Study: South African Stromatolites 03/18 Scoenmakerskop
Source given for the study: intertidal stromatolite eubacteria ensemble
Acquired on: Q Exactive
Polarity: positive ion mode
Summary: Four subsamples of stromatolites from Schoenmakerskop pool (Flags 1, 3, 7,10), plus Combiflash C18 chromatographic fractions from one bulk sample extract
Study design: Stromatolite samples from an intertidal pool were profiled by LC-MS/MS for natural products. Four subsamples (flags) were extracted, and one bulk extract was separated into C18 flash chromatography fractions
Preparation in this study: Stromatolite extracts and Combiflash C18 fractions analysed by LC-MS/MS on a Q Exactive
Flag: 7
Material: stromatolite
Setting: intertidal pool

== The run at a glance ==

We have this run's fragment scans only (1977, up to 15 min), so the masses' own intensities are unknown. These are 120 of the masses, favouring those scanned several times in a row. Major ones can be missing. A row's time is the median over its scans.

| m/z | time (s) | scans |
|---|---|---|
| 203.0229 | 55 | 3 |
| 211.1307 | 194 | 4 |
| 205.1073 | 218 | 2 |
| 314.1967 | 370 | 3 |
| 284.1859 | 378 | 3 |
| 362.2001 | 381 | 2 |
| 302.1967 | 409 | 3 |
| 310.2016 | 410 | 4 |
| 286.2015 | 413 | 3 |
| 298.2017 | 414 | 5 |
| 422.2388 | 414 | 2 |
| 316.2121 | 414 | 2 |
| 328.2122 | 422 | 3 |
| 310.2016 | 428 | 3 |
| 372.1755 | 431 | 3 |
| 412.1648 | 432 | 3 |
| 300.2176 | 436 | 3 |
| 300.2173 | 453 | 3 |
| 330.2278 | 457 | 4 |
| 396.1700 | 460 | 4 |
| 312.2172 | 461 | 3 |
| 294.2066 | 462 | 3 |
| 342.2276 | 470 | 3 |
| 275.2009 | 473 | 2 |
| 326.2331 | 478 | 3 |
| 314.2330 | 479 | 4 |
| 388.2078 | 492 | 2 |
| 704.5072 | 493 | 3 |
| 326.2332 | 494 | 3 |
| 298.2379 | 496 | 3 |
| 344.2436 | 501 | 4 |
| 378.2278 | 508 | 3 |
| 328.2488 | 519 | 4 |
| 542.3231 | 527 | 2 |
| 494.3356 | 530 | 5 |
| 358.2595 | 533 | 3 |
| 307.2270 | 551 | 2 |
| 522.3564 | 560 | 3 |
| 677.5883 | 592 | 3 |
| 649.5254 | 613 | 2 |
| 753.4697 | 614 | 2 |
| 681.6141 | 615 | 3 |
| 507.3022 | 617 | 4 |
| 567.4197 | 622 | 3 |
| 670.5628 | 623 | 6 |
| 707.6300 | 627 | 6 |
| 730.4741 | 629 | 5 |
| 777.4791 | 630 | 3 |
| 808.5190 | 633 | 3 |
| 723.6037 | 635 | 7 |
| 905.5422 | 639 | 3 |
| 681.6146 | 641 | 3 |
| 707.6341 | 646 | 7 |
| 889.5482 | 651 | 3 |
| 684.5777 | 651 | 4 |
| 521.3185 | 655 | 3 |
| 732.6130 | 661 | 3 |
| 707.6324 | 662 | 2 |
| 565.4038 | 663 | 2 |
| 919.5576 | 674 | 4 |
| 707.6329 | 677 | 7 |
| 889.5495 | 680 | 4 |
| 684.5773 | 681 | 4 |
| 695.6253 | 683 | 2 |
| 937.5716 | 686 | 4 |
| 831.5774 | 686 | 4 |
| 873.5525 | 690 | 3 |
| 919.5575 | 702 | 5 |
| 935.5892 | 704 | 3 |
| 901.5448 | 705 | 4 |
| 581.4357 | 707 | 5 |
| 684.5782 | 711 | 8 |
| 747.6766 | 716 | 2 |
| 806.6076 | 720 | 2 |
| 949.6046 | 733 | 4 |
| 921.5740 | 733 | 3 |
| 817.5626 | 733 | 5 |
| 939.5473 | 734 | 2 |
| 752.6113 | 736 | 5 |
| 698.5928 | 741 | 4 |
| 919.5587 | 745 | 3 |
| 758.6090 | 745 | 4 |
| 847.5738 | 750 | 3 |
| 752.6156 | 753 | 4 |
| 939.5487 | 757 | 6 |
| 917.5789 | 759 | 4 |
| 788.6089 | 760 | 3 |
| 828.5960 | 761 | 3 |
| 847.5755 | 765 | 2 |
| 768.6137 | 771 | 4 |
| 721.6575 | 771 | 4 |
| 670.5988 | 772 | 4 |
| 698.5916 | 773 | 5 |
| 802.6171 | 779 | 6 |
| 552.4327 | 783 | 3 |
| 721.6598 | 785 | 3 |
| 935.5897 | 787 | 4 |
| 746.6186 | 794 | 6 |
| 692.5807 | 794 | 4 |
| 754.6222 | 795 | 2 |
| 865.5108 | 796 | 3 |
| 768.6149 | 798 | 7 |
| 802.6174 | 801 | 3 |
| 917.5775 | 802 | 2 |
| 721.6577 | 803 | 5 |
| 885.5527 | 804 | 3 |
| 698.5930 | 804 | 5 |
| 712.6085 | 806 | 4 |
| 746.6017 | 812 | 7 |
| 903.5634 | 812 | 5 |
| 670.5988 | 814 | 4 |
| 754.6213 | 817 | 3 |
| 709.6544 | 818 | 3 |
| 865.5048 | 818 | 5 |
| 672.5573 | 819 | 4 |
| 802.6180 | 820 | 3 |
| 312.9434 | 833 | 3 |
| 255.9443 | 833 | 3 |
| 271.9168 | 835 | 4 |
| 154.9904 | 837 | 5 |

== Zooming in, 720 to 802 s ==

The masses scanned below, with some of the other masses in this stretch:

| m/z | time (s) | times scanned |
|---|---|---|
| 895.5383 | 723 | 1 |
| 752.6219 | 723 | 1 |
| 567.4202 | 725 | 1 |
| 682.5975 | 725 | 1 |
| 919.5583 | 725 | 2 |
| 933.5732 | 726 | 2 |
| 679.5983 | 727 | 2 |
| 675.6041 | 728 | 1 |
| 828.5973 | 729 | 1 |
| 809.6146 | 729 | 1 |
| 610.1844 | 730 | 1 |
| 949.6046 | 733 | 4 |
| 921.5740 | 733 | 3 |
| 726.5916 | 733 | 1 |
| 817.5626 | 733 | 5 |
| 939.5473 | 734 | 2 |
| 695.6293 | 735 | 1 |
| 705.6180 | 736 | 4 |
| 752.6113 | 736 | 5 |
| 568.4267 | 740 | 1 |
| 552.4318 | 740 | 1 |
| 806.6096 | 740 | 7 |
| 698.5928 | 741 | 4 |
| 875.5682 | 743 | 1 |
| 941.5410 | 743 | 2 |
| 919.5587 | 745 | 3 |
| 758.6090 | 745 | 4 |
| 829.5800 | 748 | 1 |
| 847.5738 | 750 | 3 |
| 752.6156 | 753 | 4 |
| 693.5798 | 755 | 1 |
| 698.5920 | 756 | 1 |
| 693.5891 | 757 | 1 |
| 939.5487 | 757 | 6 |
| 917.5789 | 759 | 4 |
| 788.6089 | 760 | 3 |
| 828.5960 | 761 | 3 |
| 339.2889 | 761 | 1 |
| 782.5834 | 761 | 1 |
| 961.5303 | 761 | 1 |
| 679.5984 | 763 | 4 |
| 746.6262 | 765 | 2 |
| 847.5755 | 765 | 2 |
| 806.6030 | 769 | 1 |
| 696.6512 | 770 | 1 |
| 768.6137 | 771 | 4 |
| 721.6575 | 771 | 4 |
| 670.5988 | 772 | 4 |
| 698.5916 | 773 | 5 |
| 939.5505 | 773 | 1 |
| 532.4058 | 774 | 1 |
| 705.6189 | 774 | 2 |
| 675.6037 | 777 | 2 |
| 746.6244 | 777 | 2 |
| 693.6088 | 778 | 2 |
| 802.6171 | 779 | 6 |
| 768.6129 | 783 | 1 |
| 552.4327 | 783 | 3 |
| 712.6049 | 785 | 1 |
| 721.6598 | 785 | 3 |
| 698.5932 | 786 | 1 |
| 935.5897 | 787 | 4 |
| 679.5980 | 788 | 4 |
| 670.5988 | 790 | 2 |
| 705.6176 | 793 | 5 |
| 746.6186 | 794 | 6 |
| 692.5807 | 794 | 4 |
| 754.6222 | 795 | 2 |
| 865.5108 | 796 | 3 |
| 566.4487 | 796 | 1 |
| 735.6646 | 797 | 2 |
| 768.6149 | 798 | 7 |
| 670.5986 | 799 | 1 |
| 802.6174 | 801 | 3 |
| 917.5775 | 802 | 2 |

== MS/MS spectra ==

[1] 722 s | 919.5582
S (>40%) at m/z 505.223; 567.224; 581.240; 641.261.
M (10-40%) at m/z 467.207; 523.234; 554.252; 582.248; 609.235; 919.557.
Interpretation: Likely formula C55H74N4O8 ([M+H]+, ion C55H75N4O8+). (p = 0.92) Likely class: Tetrapyrroles and derivatives.

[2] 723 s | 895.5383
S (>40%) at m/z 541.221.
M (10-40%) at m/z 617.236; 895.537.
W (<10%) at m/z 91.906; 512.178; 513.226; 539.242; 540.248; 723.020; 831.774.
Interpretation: Tentative composition C54H72N4NaO6+. (p = 0.64) Likely class: Tetrapyrroles and derivatives.

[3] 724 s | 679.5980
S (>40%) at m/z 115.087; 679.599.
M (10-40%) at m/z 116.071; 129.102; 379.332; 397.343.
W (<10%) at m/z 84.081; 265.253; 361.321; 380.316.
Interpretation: Likely formula C41H78N2O5 ([M+H]+, ion C41H79N2O5+). (p = 0.98). Likely class: Carboxylic acids and derivatives.
Candidates for C41H78N2O5 [M+H]+, with the chance of each: CCCCCCCCC=CCCCCCCCC(=O)OC(CCCCCCCCCCCCCCC)CC(=O)NC(CCCN)C(=O)O (in silico) 10%; CCCCCCCCC=CCCCCCCCC(=O)OC(CCCCCCCCC)CCCCCCCC(=O)NC(CCCN)C(=O)O 10%; something else 80%

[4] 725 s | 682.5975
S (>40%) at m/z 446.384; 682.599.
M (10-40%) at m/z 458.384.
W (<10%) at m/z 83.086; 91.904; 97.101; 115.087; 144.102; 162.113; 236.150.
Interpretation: Candidate ion formulas, none certain: C41H80NO6+ 0.67. Fragments with one fitting formula: 162.113 C7H16NO3+, 144.102 C7H14NO2+.

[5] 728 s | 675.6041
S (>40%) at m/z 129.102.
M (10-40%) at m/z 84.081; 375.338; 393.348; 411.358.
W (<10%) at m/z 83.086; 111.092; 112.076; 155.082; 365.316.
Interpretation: Tentative composition C42H79N2O4+. Another ion of the same compound would help confirm this. (p = 0.90)

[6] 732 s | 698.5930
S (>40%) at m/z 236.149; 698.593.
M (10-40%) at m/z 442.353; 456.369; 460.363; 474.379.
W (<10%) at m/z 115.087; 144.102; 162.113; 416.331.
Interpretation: DGTS or DGTA betaine lipid; DGTS 31:0; C41H79NO7; [M+H]+.

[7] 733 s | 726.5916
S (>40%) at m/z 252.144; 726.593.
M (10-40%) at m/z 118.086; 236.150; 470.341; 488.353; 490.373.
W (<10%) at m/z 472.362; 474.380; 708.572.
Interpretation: Fragments with one fitting formula: 118.086 C5H12NO2+.

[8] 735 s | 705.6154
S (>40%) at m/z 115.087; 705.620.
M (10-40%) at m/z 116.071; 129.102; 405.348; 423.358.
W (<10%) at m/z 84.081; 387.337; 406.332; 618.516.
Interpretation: Candidate ion formulas, none certain: C43H81N2O5+ 0.60. Fragments with one fitting formula: 129.102 C6H13N2O+, 116.071 C5H10NO2+, 115.087 C5H11N2O+, 84.081 C5H10N+.

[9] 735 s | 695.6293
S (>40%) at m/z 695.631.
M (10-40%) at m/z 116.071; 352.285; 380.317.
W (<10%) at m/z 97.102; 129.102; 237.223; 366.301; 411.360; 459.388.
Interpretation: Candidate ion formulas, none certain: C42H83N2O5+ 0.21. Fragments with one fitting formula: 129.102 C6H13N2O+, 116.071 C5H10NO2+, 97.102 C7H13+.

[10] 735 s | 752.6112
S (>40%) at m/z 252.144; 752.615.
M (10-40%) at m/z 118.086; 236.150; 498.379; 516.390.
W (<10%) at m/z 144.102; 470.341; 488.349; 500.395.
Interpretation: Fragments with one fitting formula: 144.102 C7H14NO2+, 118.086 C5H12NO2+.

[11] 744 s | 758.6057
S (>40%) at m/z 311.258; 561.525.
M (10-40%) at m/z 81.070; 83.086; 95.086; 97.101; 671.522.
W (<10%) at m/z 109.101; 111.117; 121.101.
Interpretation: Tentative composition C43H85NO7P+. (p = 0.85)

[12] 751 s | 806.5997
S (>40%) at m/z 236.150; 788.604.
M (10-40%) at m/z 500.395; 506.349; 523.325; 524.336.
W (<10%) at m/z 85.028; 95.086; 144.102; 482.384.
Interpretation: Fragments with one fitting formula: 144.102 C7H14NO2+, 85.028 C4H5O2+.

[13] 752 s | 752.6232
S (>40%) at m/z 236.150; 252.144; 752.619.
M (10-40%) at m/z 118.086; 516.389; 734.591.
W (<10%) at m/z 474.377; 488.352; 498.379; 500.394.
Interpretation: Fragments with one fitting formula: 118.086 C5H12NO2+.

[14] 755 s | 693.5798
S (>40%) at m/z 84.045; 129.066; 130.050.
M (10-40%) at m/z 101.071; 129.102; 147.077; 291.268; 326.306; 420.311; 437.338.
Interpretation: Fragments with one fitting formula: 147.077 C5H11N2O3+, 130.050 C5H8NO3+, 129.102 C6H13N2O+, 129.066 C5H9N2O2+, 84.045 C4H6NO+. Possible markers: 84.045 (glutamate or glutamine fragment).

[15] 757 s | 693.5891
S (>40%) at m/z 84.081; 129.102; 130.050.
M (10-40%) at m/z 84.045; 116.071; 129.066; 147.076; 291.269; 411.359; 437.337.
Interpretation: Fragments with one fitting formula: 130.050 C5H8NO3+, 129.102 C6H13N2O+, 129.066 C5H9N2O2+, 84.081 C5H10N+, 84.045 C4H6NO+. Possible markers: 84.081 (lysine or pipecolate immonium), 84.045 (glutamate or glutamine fragment).

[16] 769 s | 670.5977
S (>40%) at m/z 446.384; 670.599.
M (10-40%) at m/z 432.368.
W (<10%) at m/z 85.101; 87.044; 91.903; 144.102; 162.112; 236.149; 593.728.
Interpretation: Tentative composition C40H80NO6+. (p = 0.89)

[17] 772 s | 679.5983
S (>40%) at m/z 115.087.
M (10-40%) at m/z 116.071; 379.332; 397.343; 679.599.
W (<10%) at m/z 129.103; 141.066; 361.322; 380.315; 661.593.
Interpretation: Likely formula C41H78N2O5 ([M+H]+, ion C41H79N2O5+). (p = 0.98). Likely class: Carboxylic acids and derivatives.
Candidates for C41H78N2O5 [M+H]+, with the chance of each: CCCCCCCCC=CCCCCCCCC(=O)OC(CCCCCCCCCCCCCCC)CC(=O)NC(CCCN)C(=O)O (in silico) 10%; CCCCCCCCC=CCCCCCCCC(=O)OC(CCCCCCCCC)CCCCCCCC(=O)NC(CCCN)C(=O)O 10%; something else 80%

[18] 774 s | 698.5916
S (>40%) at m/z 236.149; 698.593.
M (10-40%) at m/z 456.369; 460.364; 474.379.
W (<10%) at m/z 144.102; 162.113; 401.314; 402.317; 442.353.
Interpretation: [M+H]+ of DGTS 31:0, C41H79NO7 (rule-based lipid annotation).

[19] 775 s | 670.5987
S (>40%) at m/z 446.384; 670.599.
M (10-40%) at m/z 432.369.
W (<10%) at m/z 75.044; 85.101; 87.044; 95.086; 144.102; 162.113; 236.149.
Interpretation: Tentative composition C40H80NO6+. (p = 0.89)

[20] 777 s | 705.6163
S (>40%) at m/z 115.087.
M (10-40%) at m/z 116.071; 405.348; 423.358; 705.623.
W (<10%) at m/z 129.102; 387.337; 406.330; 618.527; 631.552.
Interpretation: Likely formula C43H80N2O5 ([M+H]+, ion C43H81N2O5+). (p = 0.96). Likely class: Carboxylic acids and derivatives.
Candidates for C43H80N2O5 [M+H]+, with the chance of each: CCCCCCCCC=CCCCCCCCC(=O)OC(CCCCCCCC=CCCCCCCCC)CC(=O)NC(CCCN)C(=O)O (in silico) 19%; CCCCCCCCC=CCCCCCCCC(=O)OC(C=CCCCCCCCC)CCCCCCCCC(=O)NC(CCCN)C(=O)O 6%; something else 75%

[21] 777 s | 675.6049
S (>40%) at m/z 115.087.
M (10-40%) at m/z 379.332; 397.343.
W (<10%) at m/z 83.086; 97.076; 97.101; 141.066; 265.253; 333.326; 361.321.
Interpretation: Tentative composition C42H79N2O4+. Another ion of the same compound would help confirm this. (p = 0.67)

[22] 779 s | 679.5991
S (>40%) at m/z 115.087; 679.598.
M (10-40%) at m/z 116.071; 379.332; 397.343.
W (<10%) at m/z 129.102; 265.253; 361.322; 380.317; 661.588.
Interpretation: Likely formula C41H78N2O5 ([M+H]+, ion C41H79N2O5+). (p = 0.98). Likely class: Carboxylic acids and derivatives.
Candidates for C41H78N2O5 [M+H]+, with the chance of each: CCCCCCCCC=CCCCCCCCC(=O)OC(CCCCCCCCCCCCCCC)CC(=O)NC(CCCN)C(=O)O (in silico) 10%; CCCCCCCCC=CCCCCCCCC(=O)OC(CCCCCCCCC)CCCCCCCC(=O)NC(CCCN)C(=O)O 10%; something else 80%

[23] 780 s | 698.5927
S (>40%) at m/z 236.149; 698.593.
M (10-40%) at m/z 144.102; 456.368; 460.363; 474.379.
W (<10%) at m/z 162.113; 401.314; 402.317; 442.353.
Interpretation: DGTS or DGTA betaine lipid; DGTS 31:0; C41H79NO7; [M+H]+. Only the total of carbons and double bonds is known.

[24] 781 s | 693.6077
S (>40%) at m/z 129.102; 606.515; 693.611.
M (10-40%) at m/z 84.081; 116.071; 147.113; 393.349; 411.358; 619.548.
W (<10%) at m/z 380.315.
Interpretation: Fragments with one fitting formula: 147.113 C6H15N2O2+, 129.102 C6H13N2O+, 116.071 C5H10NO2+, 84.081 C5H10N+. Possible markers: 84.081 (lysine or pipecolate immonium).

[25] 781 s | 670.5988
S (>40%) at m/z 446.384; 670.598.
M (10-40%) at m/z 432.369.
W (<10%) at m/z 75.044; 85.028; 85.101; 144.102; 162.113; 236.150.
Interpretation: Tentative composition C40H80NO6+. (p = 0.89)

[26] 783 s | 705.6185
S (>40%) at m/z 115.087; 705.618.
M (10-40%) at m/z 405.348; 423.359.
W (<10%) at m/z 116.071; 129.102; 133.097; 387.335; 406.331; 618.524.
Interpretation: Likely formula C43H80N2O5 ([M+H]+, ion C43H81N2O5+). (p = 0.96). Likely class: Carboxylic acids and derivatives.
Candidates for C43H80N2O5 [M+H]+, with the chance of each: CCCCCCCCC=CCCCCCCCC(=O)OC(CCCCCCCC=CCCCCCCCC)CC(=O)NC(CCCN)C(=O)O (in silico) 19%; CCCCCCCCC=CCCCCCCCC(=O)OC(C=CCCCCCCCC)CCCCCCCCC(=O)NC(CCCN)C(=O)O 6%; something else 75%

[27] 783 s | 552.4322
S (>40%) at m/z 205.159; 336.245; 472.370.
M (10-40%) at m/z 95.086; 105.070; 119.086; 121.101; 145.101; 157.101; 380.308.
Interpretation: Fragments with one fitting formula: 157.101 C12H13+, 145.101 C11H13+, 119.086 C9H11+, 105.070 C8H9+, 95.086 C7H11+.

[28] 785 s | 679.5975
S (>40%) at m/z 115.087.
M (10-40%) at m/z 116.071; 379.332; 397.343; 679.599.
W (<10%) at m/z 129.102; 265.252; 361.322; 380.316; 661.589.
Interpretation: Likely formula C41H78N2O5 ([M+H]+, ion C41H79N2O5+). (p = 0.98). Likely class: Carboxylic acids and derivatives.
Candidates for C41H78N2O5 [M+H]+, with the chance of each: CCCCCCCCC=CCCCCCCCC(=O)OC(CCCCCCCCCCCCCCC)CC(=O)NC(CCCN)C(=O)O (in silico) 10%; CCCCCCCCC=CCCCCCCCC(=O)OC(CCCCCCCCC)CCCCCCCC(=O)NC(CCCN)C(=O)O 10%; something else 80%

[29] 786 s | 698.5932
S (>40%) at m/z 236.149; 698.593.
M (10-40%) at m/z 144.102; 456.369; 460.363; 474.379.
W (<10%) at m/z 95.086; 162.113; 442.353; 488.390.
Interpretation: [M+H]+ of DGTS 31:0, C41H79NO7 (rule-based lipid annotation).

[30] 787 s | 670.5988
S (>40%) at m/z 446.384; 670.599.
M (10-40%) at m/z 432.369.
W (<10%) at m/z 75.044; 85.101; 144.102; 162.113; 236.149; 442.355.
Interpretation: Tentative composition C40H80NO6+. (p = 0.89)

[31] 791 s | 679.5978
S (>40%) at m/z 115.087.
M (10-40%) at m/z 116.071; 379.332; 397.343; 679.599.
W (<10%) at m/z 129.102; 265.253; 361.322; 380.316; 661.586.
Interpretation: Likely formula C41H78N2O5 ([M+H]+, ion C41H79N2O5+). (p = 0.98). Likely class: Carboxylic acids and derivatives.
Candidates for C41H78N2O5 [M+H]+, with the chance of each: CCCCCCCCC=CCCCCCCCC(=O)OC(CCCCCCCCCCCCCCC)CC(=O)NC(CCCN)C(=O)O (in silico) 10%; CCCCCCCCC=CCCCCCCCC(=O)OC(CCCCCCCCC)CCCCCCCC(=O)NC(CCCN)C(=O)O 10%; something else 80%

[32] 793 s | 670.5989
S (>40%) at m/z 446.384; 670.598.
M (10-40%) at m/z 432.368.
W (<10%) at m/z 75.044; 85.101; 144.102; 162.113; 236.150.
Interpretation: Tentative composition C40H80NO6+. (p = 0.89)

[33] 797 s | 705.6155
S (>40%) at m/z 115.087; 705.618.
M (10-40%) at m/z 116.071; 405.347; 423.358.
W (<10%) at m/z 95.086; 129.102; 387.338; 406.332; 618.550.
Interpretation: Likely formula C43H80N2O5 ([M+H]+, ion C43H81N2O5+). (p = 0.96). Likely class: Carboxylic acids and derivatives.
Candidates for C43H80N2O5 [M+H]+, with the chance of each: CCCCCCCCC=CCCCCCCCC(=O)OC(CCCCCCCC=CCCCCCCCC)CC(=O)NC(CCCN)C(=O)O (in silico) 19%; CCCCCCCCC=CCCCCCCCC(=O)OC(C=CCCCCCCCC)CCCCCCCCC(=O)NC(CCCN)C(=O)O 6%; something else 75%

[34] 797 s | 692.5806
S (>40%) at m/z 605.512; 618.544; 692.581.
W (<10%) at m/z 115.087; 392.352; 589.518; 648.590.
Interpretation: Tentative composition C40H79NNaO6+. Another ion of the same compound would help confirm this. (p = 0.87)

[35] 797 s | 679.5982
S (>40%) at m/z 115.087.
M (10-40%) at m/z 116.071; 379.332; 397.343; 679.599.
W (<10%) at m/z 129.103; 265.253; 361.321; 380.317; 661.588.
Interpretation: Likely formula C41H78N2O5 ([M+H]+, ion C41H79N2O5+). (p = 0.98). Likely class: Carboxylic acids and derivatives.
Candidates for C41H78N2O5 [M+H]+, with the chance of each: CCCCCCCCC=CCCCCCCCC(=O)OC(CCCCCCCCCCCCCCC)CC(=O)NC(CCCN)C(=O)O (in silico) 10%; CCCCCCCCC=CCCCCCCCC(=O)OC(CCCCCCCCC)CCCCCCCC(=O)NC(CCCN)C(=O)O 10%; something else 80%

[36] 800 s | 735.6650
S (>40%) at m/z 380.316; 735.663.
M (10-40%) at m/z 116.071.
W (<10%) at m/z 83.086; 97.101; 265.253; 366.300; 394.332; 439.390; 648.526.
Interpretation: Fragments with one fitting formula: 116.071 C5H10NO2+, 97.101 C7H13+, 83.086 C6H11+.

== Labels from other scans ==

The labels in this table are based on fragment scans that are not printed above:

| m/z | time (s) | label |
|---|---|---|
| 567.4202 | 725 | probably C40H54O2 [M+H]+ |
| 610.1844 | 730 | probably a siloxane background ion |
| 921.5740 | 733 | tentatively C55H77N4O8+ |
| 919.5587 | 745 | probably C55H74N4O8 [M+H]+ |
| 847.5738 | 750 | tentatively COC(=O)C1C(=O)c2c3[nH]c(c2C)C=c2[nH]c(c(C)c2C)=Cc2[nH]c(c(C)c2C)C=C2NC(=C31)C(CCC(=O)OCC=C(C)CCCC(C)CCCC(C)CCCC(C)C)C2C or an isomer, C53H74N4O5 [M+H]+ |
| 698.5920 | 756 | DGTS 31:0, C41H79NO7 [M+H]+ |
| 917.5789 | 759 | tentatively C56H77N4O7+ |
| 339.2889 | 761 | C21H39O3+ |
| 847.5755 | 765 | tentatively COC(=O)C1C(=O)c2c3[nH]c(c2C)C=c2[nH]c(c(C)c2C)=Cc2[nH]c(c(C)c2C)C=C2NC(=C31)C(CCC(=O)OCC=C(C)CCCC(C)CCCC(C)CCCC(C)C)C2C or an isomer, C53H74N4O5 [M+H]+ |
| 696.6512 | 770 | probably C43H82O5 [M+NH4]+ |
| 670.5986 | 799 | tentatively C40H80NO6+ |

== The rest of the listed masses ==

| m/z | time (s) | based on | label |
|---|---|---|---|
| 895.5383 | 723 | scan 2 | tentatively C54H72N4NaO6+ |
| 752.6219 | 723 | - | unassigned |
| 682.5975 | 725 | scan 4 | unassigned |
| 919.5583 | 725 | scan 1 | probably C55H74N4O8 [M+H]+ |
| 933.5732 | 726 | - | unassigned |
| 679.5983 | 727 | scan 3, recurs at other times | probably C41H78N2O5 [M+H]+ (perhaps background, or a peak's tail) |
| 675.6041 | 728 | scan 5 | tentatively C42H79N2O4+ |
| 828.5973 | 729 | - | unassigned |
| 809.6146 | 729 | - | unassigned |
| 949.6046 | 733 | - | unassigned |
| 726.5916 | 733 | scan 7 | unassigned |
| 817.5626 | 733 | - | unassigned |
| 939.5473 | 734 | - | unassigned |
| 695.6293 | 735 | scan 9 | unassigned |
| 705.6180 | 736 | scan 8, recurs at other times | unassigned (perhaps background, or a peak's tail) |
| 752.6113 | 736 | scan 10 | unassigned |
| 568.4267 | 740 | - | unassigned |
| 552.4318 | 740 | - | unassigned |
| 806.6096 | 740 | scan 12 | unassigned |
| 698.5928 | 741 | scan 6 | DGTS 31:0, C41H79NO7 [M+H]+ |
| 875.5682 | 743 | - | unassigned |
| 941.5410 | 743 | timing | probably [M+Na]+ of the molecule that gives 919.5587 (C55H74N4O8) |
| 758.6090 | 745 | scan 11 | tentatively C43H85NO7P+ |
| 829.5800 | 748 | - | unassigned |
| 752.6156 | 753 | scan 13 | unassigned |
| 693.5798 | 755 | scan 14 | unassigned |
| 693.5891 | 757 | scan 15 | unassigned |
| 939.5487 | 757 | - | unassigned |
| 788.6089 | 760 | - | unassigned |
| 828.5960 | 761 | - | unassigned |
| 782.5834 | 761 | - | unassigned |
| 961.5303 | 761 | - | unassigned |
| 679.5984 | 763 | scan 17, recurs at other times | probably C41H78N2O5 [M+H]+ (perhaps background, or a peak's tail) |
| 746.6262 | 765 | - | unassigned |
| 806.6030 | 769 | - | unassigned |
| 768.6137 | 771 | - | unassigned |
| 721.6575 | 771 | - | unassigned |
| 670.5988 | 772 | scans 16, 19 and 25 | tentatively C40H80NO6+ |
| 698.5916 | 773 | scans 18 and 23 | DGTS 31:0, C41H79NO7 [M+H]+ |
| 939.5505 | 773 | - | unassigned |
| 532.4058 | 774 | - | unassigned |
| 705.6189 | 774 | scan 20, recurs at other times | probably C43H80N2O5 [M+H]+ (perhaps background, or a peak's tail) |
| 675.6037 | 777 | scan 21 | tentatively C42H79N2O4+ |
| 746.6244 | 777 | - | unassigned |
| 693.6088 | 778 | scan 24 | unassigned |
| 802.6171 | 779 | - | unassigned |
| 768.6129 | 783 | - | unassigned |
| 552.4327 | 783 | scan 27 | unassigned |
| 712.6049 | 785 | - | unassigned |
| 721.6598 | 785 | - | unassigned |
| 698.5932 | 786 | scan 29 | DGTS 31:0, C41H79NO7 [M+H]+ |
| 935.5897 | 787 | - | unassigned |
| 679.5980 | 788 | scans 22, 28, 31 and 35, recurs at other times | probably C41H78N2O5 [M+H]+ (perhaps background, or a peak's tail) |
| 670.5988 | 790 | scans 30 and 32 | tentatively C40H80NO6+ |
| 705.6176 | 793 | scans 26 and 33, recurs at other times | probably C43H80N2O5 [M+H]+ (perhaps background, or a peak's tail) |
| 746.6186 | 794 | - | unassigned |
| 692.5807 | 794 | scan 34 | tentatively C40H79NNaO6+ |
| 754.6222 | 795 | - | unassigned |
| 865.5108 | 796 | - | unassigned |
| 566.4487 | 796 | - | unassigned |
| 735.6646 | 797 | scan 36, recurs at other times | unassigned (perhaps background, or a peak's tail) |
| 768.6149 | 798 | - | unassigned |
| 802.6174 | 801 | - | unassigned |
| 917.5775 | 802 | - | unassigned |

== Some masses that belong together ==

- At 745 s, 2 masses probably come from one molecule, C55H74N4O8: 919.5587 [M+H]+ and 941.5410 [M+Na]+.